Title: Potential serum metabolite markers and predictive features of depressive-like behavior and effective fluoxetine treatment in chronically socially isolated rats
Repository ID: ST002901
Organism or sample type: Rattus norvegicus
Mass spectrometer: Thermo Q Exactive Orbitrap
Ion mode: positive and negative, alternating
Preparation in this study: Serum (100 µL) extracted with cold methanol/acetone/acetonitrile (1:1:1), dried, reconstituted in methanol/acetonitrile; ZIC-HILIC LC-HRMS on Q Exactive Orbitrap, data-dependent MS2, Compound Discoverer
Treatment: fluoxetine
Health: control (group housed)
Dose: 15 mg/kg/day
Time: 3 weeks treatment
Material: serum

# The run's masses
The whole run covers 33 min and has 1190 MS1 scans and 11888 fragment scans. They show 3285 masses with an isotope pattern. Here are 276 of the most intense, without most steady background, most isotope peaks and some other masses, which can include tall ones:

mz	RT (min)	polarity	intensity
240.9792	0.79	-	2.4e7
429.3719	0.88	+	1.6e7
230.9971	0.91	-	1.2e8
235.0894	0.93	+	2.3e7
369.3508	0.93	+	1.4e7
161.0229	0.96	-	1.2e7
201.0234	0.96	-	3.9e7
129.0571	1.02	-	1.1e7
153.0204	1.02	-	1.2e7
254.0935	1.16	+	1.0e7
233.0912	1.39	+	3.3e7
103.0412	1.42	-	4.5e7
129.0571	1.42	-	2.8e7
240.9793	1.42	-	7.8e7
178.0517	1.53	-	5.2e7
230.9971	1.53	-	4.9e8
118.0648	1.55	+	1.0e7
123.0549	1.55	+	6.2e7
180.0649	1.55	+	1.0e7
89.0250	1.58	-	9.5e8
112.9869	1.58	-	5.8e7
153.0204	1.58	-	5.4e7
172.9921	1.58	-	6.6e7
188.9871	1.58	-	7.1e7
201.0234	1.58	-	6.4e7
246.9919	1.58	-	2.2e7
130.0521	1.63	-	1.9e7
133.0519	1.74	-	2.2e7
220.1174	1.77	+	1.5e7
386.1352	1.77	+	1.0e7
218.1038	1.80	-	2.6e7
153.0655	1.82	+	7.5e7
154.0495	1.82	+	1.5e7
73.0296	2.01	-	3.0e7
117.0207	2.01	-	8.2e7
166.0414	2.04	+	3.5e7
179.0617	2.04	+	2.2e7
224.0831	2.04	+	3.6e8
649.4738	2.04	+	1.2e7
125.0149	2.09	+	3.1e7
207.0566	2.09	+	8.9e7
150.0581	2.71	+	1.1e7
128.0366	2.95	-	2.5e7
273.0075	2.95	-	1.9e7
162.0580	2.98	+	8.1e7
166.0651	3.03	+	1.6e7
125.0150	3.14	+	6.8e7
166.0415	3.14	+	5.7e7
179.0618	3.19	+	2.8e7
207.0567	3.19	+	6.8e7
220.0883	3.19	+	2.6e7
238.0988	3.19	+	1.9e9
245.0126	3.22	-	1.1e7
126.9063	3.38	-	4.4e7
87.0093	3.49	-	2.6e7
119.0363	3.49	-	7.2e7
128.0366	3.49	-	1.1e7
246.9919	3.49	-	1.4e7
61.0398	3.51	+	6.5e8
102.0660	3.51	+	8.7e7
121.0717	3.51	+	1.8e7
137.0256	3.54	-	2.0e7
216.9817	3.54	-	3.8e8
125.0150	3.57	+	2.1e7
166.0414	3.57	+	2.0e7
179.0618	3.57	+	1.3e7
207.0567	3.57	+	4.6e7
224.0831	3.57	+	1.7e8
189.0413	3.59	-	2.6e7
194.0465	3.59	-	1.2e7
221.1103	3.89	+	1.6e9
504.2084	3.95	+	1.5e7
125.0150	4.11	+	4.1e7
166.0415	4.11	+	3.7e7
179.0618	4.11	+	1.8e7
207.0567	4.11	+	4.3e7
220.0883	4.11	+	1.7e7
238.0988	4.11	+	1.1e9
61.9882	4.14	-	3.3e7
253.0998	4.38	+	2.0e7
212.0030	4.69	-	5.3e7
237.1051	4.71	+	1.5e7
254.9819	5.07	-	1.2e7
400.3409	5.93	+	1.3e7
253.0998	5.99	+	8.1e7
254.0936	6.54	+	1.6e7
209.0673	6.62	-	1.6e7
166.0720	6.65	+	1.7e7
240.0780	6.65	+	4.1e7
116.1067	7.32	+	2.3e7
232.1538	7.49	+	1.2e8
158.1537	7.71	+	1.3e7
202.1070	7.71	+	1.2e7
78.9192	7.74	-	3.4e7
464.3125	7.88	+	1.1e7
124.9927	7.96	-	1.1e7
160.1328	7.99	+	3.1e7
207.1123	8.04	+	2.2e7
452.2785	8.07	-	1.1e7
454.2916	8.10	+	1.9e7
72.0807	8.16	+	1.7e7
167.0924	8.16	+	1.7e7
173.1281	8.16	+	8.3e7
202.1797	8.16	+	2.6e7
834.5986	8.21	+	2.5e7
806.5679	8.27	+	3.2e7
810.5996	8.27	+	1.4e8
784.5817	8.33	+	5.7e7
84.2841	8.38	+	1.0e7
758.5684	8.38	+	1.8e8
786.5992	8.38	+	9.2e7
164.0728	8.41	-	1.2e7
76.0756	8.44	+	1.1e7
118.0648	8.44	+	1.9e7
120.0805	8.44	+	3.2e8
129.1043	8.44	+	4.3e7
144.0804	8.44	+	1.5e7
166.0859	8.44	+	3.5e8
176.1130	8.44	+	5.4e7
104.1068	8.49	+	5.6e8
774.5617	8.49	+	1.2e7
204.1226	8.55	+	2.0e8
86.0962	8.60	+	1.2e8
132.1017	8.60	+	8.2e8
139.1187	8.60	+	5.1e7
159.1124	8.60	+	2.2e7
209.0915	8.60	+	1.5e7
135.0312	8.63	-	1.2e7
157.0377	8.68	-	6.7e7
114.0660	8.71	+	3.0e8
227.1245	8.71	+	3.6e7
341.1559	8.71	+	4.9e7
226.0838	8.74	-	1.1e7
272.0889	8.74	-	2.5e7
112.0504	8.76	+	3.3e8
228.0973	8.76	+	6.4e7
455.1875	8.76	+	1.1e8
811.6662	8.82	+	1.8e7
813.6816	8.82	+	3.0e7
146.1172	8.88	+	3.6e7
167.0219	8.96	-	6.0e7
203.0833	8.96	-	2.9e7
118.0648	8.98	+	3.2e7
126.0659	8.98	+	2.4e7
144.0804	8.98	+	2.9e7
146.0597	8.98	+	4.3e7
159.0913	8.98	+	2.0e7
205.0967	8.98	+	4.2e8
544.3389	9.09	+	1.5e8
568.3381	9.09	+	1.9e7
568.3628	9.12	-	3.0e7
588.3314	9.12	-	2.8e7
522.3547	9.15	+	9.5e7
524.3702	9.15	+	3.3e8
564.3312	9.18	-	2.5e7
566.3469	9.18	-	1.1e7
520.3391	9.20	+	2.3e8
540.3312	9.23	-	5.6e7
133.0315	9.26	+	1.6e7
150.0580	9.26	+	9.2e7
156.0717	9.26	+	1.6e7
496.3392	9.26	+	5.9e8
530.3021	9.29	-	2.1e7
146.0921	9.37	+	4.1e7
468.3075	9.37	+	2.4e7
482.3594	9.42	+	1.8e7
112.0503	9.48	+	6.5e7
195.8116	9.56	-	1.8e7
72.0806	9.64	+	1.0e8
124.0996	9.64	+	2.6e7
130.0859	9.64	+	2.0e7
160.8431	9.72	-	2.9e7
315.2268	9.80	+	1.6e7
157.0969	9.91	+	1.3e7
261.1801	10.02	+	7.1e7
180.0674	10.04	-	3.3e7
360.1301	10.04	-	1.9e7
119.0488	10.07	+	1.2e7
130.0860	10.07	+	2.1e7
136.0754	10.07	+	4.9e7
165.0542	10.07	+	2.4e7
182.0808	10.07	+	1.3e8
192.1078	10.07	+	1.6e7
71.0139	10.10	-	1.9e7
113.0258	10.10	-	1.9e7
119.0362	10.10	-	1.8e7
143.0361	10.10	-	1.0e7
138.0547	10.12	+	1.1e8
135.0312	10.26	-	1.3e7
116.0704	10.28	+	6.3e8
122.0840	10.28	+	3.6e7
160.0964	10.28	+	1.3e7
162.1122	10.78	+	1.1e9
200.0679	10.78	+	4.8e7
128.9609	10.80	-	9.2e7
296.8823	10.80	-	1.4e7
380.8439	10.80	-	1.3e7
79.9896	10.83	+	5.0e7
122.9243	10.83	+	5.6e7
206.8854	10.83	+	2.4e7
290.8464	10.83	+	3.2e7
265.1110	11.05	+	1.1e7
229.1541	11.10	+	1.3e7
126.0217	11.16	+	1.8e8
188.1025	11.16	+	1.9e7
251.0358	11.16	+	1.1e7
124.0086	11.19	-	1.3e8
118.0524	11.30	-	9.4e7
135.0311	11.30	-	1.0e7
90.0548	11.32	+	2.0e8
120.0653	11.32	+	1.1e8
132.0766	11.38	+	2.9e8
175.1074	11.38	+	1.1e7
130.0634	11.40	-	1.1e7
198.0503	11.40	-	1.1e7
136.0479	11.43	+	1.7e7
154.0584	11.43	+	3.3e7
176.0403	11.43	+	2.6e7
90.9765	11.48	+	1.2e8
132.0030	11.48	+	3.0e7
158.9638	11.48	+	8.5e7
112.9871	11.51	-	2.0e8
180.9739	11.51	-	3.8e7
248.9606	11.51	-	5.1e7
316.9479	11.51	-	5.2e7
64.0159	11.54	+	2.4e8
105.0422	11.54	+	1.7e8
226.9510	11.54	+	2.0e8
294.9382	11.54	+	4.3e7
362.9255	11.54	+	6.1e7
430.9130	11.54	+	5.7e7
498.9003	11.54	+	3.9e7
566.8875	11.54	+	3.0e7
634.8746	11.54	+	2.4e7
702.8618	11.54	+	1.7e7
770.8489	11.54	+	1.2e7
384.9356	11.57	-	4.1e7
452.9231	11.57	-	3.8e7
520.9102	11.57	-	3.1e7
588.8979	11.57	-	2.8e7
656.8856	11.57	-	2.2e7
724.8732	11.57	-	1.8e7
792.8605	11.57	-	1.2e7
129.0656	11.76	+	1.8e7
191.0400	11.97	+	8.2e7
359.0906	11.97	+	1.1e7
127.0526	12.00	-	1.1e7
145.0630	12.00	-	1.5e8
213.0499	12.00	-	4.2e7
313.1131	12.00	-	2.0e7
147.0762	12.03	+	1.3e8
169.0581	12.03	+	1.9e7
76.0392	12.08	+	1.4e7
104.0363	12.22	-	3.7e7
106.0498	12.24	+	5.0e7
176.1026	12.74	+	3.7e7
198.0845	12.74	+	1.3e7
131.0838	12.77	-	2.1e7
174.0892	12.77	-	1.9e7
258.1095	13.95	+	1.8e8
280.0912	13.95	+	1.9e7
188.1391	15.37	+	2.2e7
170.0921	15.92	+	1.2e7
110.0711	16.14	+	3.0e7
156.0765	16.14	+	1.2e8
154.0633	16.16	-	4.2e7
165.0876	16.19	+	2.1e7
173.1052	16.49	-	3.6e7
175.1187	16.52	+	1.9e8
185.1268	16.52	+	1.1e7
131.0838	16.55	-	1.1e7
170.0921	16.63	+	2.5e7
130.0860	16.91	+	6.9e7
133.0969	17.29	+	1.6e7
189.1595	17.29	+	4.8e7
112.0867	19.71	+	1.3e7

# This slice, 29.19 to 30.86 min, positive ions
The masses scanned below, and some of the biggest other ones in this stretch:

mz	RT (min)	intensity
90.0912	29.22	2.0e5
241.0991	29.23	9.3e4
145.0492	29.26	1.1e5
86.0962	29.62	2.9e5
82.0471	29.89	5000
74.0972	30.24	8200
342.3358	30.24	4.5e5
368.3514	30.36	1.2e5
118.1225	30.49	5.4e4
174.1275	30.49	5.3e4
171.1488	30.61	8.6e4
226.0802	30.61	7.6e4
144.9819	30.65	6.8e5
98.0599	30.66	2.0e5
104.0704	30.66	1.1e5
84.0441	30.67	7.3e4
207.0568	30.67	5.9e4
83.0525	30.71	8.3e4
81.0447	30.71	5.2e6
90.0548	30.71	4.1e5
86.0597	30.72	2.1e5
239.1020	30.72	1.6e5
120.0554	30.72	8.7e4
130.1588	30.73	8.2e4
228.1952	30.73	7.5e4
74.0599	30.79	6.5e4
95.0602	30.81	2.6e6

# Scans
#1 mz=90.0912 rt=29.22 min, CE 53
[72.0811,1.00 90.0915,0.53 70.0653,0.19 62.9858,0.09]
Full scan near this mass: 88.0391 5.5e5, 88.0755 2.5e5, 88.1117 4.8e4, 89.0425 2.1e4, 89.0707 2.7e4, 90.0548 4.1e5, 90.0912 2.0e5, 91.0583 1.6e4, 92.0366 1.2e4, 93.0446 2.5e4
C4H12NO+; most likely C4H11NO as [M+H]+. No structure assigned.
Ranked candidates for C4H11NO [M+H]+:
0.41 Dimethylethanolamine, CN(C)CCO
0.10 2-(ethylamino)ethanol, CCNCCO
0.04 propan-2-yloxymethanamine, CC(C)OCN
0.45 something else
Annotated peaks:
72.0811 C4H10N+ loss of H2O
90.0915 C4H12NO+ precursor

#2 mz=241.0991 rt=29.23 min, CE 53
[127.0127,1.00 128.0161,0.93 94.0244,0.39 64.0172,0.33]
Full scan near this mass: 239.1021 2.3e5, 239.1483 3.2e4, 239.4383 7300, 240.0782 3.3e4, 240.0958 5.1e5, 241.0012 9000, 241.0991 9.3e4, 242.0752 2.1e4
Best ion formula, uncertain: C11H15N2O4+. The selected precursor is its M+2 isotope peak.

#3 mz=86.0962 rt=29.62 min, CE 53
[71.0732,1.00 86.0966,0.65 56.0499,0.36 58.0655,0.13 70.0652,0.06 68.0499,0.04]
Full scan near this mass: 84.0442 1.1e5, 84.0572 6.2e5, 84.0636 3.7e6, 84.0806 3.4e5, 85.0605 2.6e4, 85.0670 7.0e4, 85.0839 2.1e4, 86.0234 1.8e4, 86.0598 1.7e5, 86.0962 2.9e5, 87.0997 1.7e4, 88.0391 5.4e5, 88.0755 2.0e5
Ion formula C5H12N+; adduct and structure open. This scan alone may not settle the call.
Annotated peaks:
56.0499 C3H6N+ loss of C2H6
58.0655 C3H8N+ loss of C2H4
70.0652 C4H8N+ loss of CH4
86.0966 C5H12N+ precursor

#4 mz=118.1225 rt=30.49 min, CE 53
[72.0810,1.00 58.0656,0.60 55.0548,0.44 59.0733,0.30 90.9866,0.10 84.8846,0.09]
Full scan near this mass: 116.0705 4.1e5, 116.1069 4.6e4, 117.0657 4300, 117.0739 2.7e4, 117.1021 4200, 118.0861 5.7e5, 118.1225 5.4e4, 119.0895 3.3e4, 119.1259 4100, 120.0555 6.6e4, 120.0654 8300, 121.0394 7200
Ion formula C6H16NO+; adduct and structure open. Likely class: Organonitrogen compounds.
Ranked candidates for C6H16NO [M]+:
0.10 2-methylcholine, CC(O)C[N+](C)(C)C
0.90 something else
Annotated peaks:
55.0548 C4H7+
58.0656 C3H8N+ loss of C3H8O
72.0810 C4H10N+ loss of C2H6O

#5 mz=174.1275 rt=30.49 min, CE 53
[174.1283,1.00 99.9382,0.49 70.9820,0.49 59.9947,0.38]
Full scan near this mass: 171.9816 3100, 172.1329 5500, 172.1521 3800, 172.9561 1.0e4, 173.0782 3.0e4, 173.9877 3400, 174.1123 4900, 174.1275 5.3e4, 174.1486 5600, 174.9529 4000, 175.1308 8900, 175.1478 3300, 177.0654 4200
Best ion formula, uncertain: C12H16N+. Some main peaks are unassigned, so the spectrum may be mixed.

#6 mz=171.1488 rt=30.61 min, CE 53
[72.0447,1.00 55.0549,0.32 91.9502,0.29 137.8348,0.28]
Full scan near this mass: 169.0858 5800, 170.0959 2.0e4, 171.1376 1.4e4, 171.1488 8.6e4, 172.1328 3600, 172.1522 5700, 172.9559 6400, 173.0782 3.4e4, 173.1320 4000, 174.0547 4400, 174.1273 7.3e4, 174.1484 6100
C9H19N2O+; most likely C9H18N2O as [M+H]+. No structure assigned. Likely class: Organic carbonic acids and derivatives.
Ranked candidates for C9H18N2O [M+H]+:
0.25 3-Cyclohexyl-1,1-dimethylurea, CN(C)C(=O)NC1CCCCC1
0.04 ethyl 2-butylaziridine-1-carboximidate, CCCCC1CN1C(=N)OCC
0.71 something else
Annotated peaks:
55.0549 C4H7+
72.0447 C3H6NO+ loss of C6H13N

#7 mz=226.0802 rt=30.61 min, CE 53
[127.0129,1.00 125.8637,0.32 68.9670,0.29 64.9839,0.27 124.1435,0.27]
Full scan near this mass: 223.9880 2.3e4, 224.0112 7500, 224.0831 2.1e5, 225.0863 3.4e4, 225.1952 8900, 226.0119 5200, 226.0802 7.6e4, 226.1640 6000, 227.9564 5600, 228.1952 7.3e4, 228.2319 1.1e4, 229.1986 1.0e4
Best ion formula, uncertain: C12H15ClNO+. The selected precursor is its M+2 isotope peak.

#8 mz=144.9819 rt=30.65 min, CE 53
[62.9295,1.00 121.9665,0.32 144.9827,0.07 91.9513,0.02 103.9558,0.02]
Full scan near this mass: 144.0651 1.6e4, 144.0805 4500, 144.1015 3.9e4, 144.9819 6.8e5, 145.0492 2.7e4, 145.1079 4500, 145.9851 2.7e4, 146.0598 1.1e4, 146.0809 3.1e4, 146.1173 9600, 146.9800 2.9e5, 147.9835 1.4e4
Reads as inorganic or metal-containing ion.

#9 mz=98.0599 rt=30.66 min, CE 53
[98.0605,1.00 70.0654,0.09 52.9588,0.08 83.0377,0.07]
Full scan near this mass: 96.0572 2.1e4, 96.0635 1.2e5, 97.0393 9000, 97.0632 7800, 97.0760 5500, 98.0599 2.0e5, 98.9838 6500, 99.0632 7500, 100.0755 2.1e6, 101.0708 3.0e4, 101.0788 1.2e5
Best ion formula, uncertain: C5H8NO+. This scan alone may not settle the call.
Ranked candidates for C5H7NO [M+H]+:
0.28 5-methyl-2,3-dihydropyrrol-4-one, CC1=NCCC1=O
0.04 2,4-Dimethyloxazole, Cc1coc(C)n1
0.03 3,5-dimethyl-1,2-oxazole, Cc1cc(C)on1
0.65 something else
Annotated peaks:
70.0654 C4H8N+ loss of CO
98.0605 C5H8NO+ precursor

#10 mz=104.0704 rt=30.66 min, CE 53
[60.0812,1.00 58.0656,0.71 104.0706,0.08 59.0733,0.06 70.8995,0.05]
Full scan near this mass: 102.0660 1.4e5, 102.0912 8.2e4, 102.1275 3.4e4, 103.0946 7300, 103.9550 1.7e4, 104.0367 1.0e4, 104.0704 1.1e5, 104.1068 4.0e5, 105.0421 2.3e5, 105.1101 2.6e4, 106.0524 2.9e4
C4H10NO2+; most likely C4H9NO2 as [M+H]+. No structure assigned. The spectrum may be mixed.
Annotated peaks:
58.0656 C3H8N+ loss of CH2O2
60.0812 C3H10N+ loss of CO2
104.0706 C4H10NO2+ precursor

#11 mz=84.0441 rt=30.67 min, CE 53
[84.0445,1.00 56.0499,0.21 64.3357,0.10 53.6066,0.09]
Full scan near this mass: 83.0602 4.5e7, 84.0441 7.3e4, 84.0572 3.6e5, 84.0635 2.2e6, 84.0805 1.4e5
C4H6NO+; most likely C4H5NO as [M+H]+. No structure assigned. This scan alone may not settle the call. The spectrum may be mixed.
Annotated peaks:
56.0499 C3H6N+ loss of CO
84.0445 C4H6NO+ precursor

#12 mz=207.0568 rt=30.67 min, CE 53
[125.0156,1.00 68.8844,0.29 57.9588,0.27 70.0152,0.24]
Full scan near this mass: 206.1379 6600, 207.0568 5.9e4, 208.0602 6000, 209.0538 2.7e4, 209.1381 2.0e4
Best ion formula, uncertain: C12H12ClO+. Another ion of the same compound would help confirm this.
Annotated peaks:
125.0156 C7H6Cl+ loss of C5H6O

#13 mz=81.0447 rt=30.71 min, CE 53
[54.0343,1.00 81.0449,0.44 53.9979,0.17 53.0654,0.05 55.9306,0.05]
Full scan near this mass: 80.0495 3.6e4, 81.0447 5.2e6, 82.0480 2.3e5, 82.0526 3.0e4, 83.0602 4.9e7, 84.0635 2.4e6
C4H5N2+; most likely C4H4N2 as [M+H]+. No structure assigned.
Annotated peaks:
54.0343 C3H4N+ loss of HCN
81.0449 C4H5N2+ precursor

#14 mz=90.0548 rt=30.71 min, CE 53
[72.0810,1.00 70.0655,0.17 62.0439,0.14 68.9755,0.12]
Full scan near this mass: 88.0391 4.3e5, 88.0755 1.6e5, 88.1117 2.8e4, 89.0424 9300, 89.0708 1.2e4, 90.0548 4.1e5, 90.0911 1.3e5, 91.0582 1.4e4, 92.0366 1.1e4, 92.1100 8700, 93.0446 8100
Ion formula C3H8NO2+; adduct and structure open. Some main peaks are unassigned, so the spectrum may be mixed.

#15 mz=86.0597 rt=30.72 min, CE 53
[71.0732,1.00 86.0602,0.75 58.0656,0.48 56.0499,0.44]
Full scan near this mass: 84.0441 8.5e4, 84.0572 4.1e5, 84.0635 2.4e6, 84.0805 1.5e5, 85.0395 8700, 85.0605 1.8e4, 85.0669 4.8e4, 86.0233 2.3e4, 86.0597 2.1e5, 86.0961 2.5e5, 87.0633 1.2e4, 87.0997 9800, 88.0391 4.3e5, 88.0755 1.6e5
C4H8NO+; most likely C4H7NO as [M+H]+. No structure assigned. The spectrum may be mixed.

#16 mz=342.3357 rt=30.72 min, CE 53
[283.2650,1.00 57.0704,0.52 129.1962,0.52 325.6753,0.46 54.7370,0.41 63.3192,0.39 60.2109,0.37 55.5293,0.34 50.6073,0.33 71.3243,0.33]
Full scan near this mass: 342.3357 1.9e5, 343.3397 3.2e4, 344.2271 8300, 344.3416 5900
Ion formula C21H44NO2+; adduct and structure open. Some main peaks are unassigned, so the spectrum may be mixed.

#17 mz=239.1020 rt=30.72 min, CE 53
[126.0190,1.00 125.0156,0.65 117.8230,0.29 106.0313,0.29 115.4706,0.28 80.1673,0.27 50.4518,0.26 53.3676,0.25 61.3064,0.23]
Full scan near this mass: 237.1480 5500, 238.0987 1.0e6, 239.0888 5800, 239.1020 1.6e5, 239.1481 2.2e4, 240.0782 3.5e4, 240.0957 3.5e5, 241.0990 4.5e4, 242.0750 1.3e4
Best ion formula, uncertain: C11H15N2O4+. Some main peaks are unassigned, so the spectrum may be mixed.

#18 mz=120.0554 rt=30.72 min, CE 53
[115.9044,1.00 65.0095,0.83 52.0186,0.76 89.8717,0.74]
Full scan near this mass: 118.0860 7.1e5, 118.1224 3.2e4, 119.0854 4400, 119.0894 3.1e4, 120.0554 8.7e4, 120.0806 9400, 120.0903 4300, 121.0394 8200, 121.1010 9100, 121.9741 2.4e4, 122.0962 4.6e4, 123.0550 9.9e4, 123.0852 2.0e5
Best ion formula, uncertain: C6H6N3+. This scan alone may not settle the call. Some main peaks are unassigned, so the spectrum may be mixed.

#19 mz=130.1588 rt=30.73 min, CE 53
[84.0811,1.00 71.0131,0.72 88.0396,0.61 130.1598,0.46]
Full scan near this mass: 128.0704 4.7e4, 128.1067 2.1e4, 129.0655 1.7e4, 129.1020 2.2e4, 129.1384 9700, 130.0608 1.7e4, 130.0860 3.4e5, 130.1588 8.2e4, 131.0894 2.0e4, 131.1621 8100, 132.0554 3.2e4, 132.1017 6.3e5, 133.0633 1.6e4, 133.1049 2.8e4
Best ion formula, uncertain: C8H20N+. This scan alone may not settle the call. Some main peaks are unassigned, so the spectrum may be mixed. The spectrum may be mixed.

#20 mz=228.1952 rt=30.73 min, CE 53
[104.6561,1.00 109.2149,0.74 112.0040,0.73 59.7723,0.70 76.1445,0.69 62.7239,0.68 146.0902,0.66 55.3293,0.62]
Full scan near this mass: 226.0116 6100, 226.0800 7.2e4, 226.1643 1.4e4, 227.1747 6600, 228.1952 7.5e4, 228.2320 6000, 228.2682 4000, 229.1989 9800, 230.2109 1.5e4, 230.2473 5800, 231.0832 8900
Ion formula C13H26NO2+; adduct and structure open. This scan alone may not settle the call. Some main peaks are unassigned, so the spectrum may be mixed.

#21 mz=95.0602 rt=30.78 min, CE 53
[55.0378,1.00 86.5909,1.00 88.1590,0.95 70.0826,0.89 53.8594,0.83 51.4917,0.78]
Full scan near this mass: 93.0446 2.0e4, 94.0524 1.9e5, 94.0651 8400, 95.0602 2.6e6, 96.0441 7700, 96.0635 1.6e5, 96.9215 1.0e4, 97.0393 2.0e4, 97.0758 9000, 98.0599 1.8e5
Ion formula C5H7N2+; adduct and structure open. This scan alone may not settle the call. Some main peaks are unassigned, so the spectrum may be mixed.

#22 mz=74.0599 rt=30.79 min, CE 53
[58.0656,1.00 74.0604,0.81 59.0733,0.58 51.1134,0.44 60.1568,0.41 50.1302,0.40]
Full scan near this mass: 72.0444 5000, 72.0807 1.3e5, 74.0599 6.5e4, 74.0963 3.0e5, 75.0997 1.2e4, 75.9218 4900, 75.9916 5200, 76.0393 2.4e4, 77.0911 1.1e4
Ion formula C3H8NO+; adduct and structure open. The spectrum may be mixed.

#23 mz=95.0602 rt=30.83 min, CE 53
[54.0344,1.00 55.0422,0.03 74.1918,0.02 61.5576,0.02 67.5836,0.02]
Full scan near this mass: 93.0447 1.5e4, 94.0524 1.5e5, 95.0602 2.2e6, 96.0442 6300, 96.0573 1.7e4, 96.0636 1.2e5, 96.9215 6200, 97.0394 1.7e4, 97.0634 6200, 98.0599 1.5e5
Ion formula C5H7N2+; adduct and structure open.
Annotated peaks:
54.0344 C3H4N+ loss of C2H3N

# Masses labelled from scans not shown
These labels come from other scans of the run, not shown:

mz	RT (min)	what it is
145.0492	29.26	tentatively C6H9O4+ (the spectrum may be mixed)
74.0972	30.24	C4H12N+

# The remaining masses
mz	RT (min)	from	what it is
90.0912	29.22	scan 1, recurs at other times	probably C4H11NO [M+H]+ (perhaps background, or a peak's tail)
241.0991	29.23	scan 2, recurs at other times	perhaps an isotope peak of C11H15N2O4+ (perhaps background, or a peak's tail)
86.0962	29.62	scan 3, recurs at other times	probably C5H12N+ (perhaps background, or a peak's tail)
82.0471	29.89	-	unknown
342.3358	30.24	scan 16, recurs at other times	probably C21H44NO2+ (the spectrum may be mixed) (perhaps background, or a peak's tail)
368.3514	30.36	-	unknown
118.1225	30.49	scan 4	C6H16NO+
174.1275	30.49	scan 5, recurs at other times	tentatively C12H16N+ (the spectrum may be mixed) (perhaps background, or a peak's tail)
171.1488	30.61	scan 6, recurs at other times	probably C9H18N2O [M+H]+ (perhaps background, or a peak's tail)
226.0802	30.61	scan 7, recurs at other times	perhaps an isotope peak of C12H15ClNO+ (perhaps background, or a peak's tail)
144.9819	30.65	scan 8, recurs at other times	probably an inorganic or metal-containing ion (perhaps background, or a peak's tail)
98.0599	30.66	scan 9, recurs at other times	tentatively C5H8NO+ (perhaps background, or a peak's tail)
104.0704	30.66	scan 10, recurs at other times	probably C4H9NO2 [M+H]+ (the spectrum may be mixed) (perhaps background, or a peak's tail)
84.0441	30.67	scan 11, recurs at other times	probably C4H5NO [M+H]+ (the spectrum may be mixed) (perhaps background, or a peak's tail)
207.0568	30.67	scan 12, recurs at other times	tentatively C12H12ClO+ (perhaps background, or a peak's tail)
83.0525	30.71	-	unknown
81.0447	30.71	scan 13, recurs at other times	probably C4H4N2 [M+H]+ (perhaps background, or a peak's tail)
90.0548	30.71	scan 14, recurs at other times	probably C3H8NO2+ (the spectrum may be mixed) (perhaps background, or a peak's tail)
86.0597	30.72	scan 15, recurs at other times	probably C4H7NO [M+H]+ (the spectrum may be mixed) (perhaps background, or a peak's tail)
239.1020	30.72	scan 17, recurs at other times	tentatively C11H15N2O4+ (the spectrum may be mixed) (perhaps background, or a peak's tail)
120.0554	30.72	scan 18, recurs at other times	tentatively C6H6N3+ (the spectrum may be mixed) (perhaps background, or a peak's tail)
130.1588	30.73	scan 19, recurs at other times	tentatively C8H20N+ (the spectrum may be mixed) (perhaps background, or a peak's tail)
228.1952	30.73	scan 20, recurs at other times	probably C13H26NO2+ (the spectrum may be mixed) (perhaps background, or a peak's tail)
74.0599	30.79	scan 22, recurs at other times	probably C3H8NO+ (the spectrum may be mixed) (perhaps background, or a peak's tail)
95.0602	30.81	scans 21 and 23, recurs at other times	probably C5H7N2+ (the spectrum may be mixed) (perhaps background, or a peak's tail)